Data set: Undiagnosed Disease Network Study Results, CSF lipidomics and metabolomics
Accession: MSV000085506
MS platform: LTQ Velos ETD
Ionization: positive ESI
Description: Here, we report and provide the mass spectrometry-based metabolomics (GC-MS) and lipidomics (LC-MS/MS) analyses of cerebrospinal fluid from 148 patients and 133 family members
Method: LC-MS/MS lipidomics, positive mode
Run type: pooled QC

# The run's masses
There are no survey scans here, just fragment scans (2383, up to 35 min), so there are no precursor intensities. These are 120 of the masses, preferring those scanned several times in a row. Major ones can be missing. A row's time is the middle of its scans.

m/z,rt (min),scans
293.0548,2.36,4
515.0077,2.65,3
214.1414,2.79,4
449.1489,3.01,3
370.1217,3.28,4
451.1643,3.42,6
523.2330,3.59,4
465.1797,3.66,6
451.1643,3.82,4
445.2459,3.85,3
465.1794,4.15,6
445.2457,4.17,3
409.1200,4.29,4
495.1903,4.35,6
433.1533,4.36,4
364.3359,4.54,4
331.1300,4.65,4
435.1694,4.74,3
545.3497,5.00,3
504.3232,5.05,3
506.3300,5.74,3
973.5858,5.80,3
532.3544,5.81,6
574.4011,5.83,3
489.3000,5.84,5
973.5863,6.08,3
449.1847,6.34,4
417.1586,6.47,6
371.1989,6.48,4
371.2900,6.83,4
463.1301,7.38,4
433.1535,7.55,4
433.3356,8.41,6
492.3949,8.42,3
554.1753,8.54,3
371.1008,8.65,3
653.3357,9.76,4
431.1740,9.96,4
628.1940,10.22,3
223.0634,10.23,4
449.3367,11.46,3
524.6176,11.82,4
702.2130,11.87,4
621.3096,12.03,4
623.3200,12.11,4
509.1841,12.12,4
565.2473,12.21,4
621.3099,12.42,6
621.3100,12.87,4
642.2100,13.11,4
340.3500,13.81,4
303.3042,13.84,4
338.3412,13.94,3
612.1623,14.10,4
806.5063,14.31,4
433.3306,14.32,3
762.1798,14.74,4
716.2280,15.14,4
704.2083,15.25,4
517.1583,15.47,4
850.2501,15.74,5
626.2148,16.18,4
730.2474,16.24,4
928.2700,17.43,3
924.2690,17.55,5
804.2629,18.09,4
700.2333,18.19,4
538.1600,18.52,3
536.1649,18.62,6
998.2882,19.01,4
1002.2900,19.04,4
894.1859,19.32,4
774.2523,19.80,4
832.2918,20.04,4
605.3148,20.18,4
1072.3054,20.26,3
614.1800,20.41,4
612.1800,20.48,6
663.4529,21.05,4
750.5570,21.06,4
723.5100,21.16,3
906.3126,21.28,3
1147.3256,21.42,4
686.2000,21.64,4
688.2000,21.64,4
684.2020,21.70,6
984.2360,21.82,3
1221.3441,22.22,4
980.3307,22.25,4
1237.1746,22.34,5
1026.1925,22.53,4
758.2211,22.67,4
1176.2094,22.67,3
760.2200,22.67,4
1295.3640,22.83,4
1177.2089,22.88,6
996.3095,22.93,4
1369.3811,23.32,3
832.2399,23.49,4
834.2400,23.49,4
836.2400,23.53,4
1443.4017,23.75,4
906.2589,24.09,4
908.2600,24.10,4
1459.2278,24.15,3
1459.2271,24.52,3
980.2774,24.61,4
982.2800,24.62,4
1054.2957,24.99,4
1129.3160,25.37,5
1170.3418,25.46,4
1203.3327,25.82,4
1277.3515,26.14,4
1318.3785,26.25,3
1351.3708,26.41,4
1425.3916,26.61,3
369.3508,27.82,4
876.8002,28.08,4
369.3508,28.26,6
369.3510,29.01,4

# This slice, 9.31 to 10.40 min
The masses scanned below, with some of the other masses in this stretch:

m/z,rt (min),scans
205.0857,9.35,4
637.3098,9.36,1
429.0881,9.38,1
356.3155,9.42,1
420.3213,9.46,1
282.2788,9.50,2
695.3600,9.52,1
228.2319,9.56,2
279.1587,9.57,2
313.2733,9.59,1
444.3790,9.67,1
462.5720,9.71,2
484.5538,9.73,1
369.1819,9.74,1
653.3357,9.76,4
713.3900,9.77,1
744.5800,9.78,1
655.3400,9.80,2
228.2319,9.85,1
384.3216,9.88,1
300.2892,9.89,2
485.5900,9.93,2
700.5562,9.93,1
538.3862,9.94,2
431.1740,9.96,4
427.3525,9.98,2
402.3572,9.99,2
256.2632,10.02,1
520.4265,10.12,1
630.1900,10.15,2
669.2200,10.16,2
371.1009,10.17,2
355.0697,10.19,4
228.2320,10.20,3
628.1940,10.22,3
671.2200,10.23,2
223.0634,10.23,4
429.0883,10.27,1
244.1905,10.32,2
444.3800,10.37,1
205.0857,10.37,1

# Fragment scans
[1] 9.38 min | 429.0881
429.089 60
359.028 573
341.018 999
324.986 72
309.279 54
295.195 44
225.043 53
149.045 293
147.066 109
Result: Likely siloxane background ion. Confidence 0.95.

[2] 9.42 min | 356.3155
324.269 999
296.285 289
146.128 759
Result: Ion formula probably C21H42NO3+. A better scan would help confirm this. Some main peaks are unassigned, so the spectrum may be mixed.

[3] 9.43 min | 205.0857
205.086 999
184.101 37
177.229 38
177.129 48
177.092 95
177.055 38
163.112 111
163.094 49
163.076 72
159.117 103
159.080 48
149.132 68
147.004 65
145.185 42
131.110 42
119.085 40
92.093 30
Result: The ion is C12H13O3+. A better scan would help confirm this.

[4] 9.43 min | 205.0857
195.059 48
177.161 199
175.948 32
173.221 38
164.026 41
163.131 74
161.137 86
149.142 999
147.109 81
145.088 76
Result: Ion formula probably C12H13O3+. A better scan would help confirm this. Some main peaks are unassigned, so the spectrum may be mixed.

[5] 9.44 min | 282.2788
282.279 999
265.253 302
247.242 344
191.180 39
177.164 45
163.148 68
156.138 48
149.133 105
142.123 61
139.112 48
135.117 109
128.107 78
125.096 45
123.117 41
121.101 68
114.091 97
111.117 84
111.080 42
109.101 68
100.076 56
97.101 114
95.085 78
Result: Tentatively the lipid FA 18:1 amide (C18H35NO, [M+H]+). Confidence 0.53.
Peaks:
- 95.085: C7H11+
- 97.101: C7H13+
- 100.076: C5H10NO+
- 109.101: C8H13+
- 111.080: C7H11O+
- 111.117: C8H15+
- 114.091: C6H12NO+
- 121.101: C9H13+
- 123.117: C9H15+
- 125.096: C8H13O+
- 128.107: C7H14NO+
- 135.117: C10H15+
- 139.112: C9H15O+
- 142.123: C8H16NO+
- 149.133: C11H17+
- 156.138: C9H18NO+
- 247.242: C18H31+ (H2O + NH3 lost)
- 265.253: C18H33O+ (NH3 lost)
- 282.279: C18H36NO+ (precursor)

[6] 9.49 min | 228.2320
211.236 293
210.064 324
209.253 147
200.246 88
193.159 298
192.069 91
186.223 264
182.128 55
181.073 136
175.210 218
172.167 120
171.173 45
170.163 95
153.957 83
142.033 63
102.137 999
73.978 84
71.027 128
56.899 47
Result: Ion formula probably C14H30NO+. A better scan would help confirm this.

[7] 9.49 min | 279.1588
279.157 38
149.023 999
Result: Ion C16H23O4+, likely [M+H]+ of C16H22O4; structure open. Confidence 0.87. Likely class: Benzene and substituted derivatives.
Peaks:
- 149.023: C8H5O3+
- 279.157: C16H23O4+ (precursor)

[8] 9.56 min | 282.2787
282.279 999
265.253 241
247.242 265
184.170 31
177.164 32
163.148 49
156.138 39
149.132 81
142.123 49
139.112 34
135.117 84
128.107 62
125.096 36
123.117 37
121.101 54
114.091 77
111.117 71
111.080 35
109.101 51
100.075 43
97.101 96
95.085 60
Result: Tentatively the lipid FA 18:1 amide (C18H35NO, [M+H]+). Confidence 0.53.
Peaks:
- 95.085: C7H11+
- 97.101: C7H13+
- 100.075: C5H10NO+
- 109.101: C8H13+
- 111.080: C7H11O+
- 111.117: C8H15+
- 114.091: C6H12NO+
- 121.101: C9H13+
- 123.117: C9H15+
- 125.096: C8H13O+
- 128.107: C7H14NO+
- 135.117: C10H15+
- 139.112: C9H15O+
- 142.123: C8H16NO+
- 149.132: C11H17+
- 156.138: C9H18NO+
- 184.170: C11H22NO+ (C7H14 lost)
- 247.242: C18H31+ (H2O + NH3 lost)
- 265.253: C18H33O+ (NH3 lost)
- 282.279: C18H36NO+ (precursor)

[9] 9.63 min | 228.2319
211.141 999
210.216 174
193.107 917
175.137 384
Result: Ion formula probably C14H30NO+. A better scan would help confirm this. Some main peaks are unassigned, so the spectrum may be mixed.

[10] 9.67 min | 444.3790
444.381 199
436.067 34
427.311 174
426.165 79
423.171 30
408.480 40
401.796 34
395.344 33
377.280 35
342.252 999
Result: Ion formula probably C24H50N3O4+. A better scan would help confirm this. Confidence 0.69.

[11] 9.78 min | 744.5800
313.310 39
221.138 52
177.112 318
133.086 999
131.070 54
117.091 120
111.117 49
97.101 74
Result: [M+NH4]+ of C38H78O12; a weak lead is CCCCCCCCCCCCCCCCOCCOCCOCCOCCOCCOCCOCCOCCOCCOCCOCCO or something close to it. Confidence 0.62. Likely class: Organooxygen compounds.
Peaks:
- 97.101: C7H13+
- 111.117: C8H15+
- 117.091: C6H13O2+
- 131.070: C6H11O3+
- 133.086: C6H13O3+
- 177.112: C8H17O4+
- 221.138: C10H21O5+

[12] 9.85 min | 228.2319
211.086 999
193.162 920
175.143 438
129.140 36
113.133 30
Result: Ion formula probably C14H30NO+. A better scan would help confirm this. Some main peaks are unassigned, so the spectrum may be mixed.

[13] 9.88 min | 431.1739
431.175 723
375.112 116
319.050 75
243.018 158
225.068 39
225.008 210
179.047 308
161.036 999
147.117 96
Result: Ion formula probably C20H33O6P2+. Confidence 0.52.
Peaks:
- 147.117: C11H15+
- 161.036: C6H10O3P+
- 225.008: C6H11O5P2+
- 243.018: C6H13O6P2+
- 319.050: C12H17O6P2+
- 375.112: C16H25O6P2+ (C4H8 lost)
- 431.175: C20H33O6P2+ (precursor)
Ranked candidates for C20H32O6P2 [M+H]+:
- COP1OCC2(CO1)COP(Oc1ccc(C(C)(C)C)cc1C(C)(C)C)OC2 (in silico): 0.18
- other: 0.82

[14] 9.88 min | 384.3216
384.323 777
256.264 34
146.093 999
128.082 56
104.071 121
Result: Ion C21H42N3O3+, likely [M+H]+ of C21H41N3O3; structure open. Confidence 0.91. Likely class: Carboxylic acids and derivatives.
Peaks:
- 104.071: C4H10NO2+
- 128.082: C5H10N3O+
- 146.093: C5H12N3O2+
- 384.323: C21H42N3O3+ (precursor)
Ranked candidates for C21H41N3O3 [M+H]+:
- CCCCCCCCCCCCCCCC(=O)NC(=N)N(C)CC(=O)OC (in silico): 0.15
- other: 0.85

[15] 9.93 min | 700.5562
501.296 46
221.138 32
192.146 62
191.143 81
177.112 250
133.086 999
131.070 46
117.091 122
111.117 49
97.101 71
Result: Ion C36H78NO11+, likely [M+NH4]+ of C36H74O11; structure open. Confidence 0.99. Likely class: Organooxygen compounds.
Peaks:
- 97.101: C7H13+
- 111.117: C8H15+
- 117.091: C6H13O2+
- 131.070: C6H11O3+
- 133.086: C6H13O3+
- 177.112: C8H17O4+
- 191.143: C13H19O+
Ranked candidates for C36H74O11 [M+NH4]+:
- CCCCCCCCCCCCCCCCOCCOCCOCCOCCOCCOCCOCCOCCOCCOCCO: 0.50
- other: 0.50

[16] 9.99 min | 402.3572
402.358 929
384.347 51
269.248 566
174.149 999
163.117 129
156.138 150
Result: Ion C23H48NO4+, likely [M+H]+ of C23H47NO4; structure open. A better scan would help confirm this. Confidence 0.88.
Peaks:
- 156.138: C9H18NO+
- 174.149: C9H20NO2+
- 269.248: C17H33O2+
- 384.347: C23H46NO3+ (H2O lost)
- 402.358: C23H48NO4+ (precursor)

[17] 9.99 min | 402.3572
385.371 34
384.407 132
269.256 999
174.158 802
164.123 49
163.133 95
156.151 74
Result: The ion is C23H48NO4+. A better scan would help confirm this.

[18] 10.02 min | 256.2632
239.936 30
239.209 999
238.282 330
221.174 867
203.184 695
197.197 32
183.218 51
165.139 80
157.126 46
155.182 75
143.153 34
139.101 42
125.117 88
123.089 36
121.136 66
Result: Ion formula probably C16H34NO+. A better scan would help confirm this. Some main peaks are unassigned, so the spectrum may be mixed.

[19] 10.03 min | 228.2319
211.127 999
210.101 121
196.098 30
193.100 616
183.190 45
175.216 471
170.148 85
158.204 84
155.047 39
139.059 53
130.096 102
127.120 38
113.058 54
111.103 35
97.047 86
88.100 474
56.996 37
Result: Ion formula probably C14H30NO+. A better scan would help confirm this.

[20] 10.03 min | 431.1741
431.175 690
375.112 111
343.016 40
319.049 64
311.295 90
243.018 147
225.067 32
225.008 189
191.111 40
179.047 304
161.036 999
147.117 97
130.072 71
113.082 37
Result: Ion formula probably C20H33O6P2+. Confidence 0.52.
Peaks:
- 147.117: C11H15+
- 161.036: C6H10O3P+
- 225.008: C6H11O5P2+
- 243.018: C6H13O6P2+
- 319.049: C12H17O6P2+
- 375.112: C16H25O6P2+ (C4H8 lost)
- 431.175: C20H33O6P2+ (precursor)
Ranked candidates for C20H32O6P2 [M+H]+:
- COP1OCC2(CO1)COP(Oc1ccc(C(C)(C)C)cc1C(C)(C)C)OC2 (in silico): 0.18
- other: 0.82

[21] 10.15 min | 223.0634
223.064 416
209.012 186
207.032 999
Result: Ion C11H12ClN2O+, likely [M+H]+ of C11H11ClN2O; structure open. Confidence 0.70.
Peaks:
- 207.032: C10H8ClN2O+ (CH4 lost)
- 223.064: C11H12ClN2O+ (precursor)

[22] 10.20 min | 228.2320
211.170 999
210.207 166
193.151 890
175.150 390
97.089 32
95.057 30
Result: The ion is C14H30NO+. A better scan would help confirm this. Some main peaks are unassigned, so the spectrum may be mixed.

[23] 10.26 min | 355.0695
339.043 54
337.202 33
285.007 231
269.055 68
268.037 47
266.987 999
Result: Likely siloxane background ion. A better scan would help confirm this. Confidence 0.93.

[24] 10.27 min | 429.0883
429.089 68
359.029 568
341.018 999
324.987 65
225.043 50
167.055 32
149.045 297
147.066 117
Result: Likely siloxane background ion. Confidence 0.95.

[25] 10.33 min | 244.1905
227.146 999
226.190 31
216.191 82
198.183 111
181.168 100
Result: Ion formula probably C13H26NO3+. A better scan would help confirm this. Some main peaks are unassigned, so the spectrum may be mixed.

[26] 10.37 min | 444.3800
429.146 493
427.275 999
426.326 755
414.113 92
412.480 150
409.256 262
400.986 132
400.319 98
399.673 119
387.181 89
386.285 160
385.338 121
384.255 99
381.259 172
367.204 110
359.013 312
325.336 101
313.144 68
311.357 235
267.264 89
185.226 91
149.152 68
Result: Likely siloxane background ion. A better scan would help confirm this. Confidence 0.93.

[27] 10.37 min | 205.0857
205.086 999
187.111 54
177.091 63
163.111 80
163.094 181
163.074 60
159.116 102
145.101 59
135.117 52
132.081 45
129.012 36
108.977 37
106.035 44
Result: Ion formula probably C12H13O3+. A better scan would help confirm this.

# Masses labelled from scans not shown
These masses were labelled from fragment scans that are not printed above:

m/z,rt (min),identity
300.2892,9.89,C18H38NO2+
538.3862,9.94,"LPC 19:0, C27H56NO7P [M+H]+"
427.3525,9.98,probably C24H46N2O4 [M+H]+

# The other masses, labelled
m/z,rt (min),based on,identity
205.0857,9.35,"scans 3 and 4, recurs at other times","probably C12H13O3+ (perhaps background, or a peak's tail)"
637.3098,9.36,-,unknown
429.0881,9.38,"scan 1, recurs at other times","probably a siloxane background ion (perhaps background, or a peak's tail)"
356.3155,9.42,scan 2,tentatively C21H42NO3+ (the spectrum may be mixed)
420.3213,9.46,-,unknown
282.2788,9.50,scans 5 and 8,"tentatively FA 18:1 amide, C18H35NO [M+H]+, usually a lab contaminant"
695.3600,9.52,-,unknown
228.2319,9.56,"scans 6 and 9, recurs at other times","tentatively C14H30NO+ (perhaps background, or a peak's tail)"
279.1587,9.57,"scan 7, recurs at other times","probably C16H22O4 [M+H]+ (perhaps background, or a peak's tail)"
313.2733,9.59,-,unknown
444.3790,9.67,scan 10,tentatively C24H50N3O4+
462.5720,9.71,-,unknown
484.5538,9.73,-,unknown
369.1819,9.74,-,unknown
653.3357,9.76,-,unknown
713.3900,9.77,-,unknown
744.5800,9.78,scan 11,"tentatively CCCCCCCCCCCCCCCCOCCOCCOCCOCCOCCOCCOCCOCCOCCOCCOCCO or an isomer, C38H78O12 [M+NH4]+, usually a lab contaminant"
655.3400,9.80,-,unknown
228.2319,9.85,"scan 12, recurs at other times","tentatively C14H30NO+ (the spectrum may be mixed) (perhaps background, or a peak's tail)"
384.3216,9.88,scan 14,probably C21H41N3O3 [M+H]+
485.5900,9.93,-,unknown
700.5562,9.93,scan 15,probably C36H74O11 [M+NH4]+
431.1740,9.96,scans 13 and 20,tentatively C20H33O6P2+
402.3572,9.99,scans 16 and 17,probably C23H47NO4 [M+H]+
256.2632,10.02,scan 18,tentatively C16H34NO+ (the spectrum may be mixed)
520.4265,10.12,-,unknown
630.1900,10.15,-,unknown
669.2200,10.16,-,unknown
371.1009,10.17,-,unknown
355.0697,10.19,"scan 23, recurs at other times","probably a siloxane background ion (perhaps background, or a peak's tail)"
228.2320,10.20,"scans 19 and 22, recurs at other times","tentatively C14H30NO+ (perhaps background, or a peak's tail)"
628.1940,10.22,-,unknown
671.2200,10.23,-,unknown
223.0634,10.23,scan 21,probably C11H11ClN2O [M+H]+
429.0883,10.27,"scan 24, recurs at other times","probably a siloxane background ion (perhaps background, or a peak's tail)"
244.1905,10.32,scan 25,tentatively C13H26NO3+ (the spectrum may be mixed)
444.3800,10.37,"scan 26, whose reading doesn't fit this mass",unknown
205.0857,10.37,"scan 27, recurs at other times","tentatively C12H13O3+ (perhaps background, or a peak's tail)"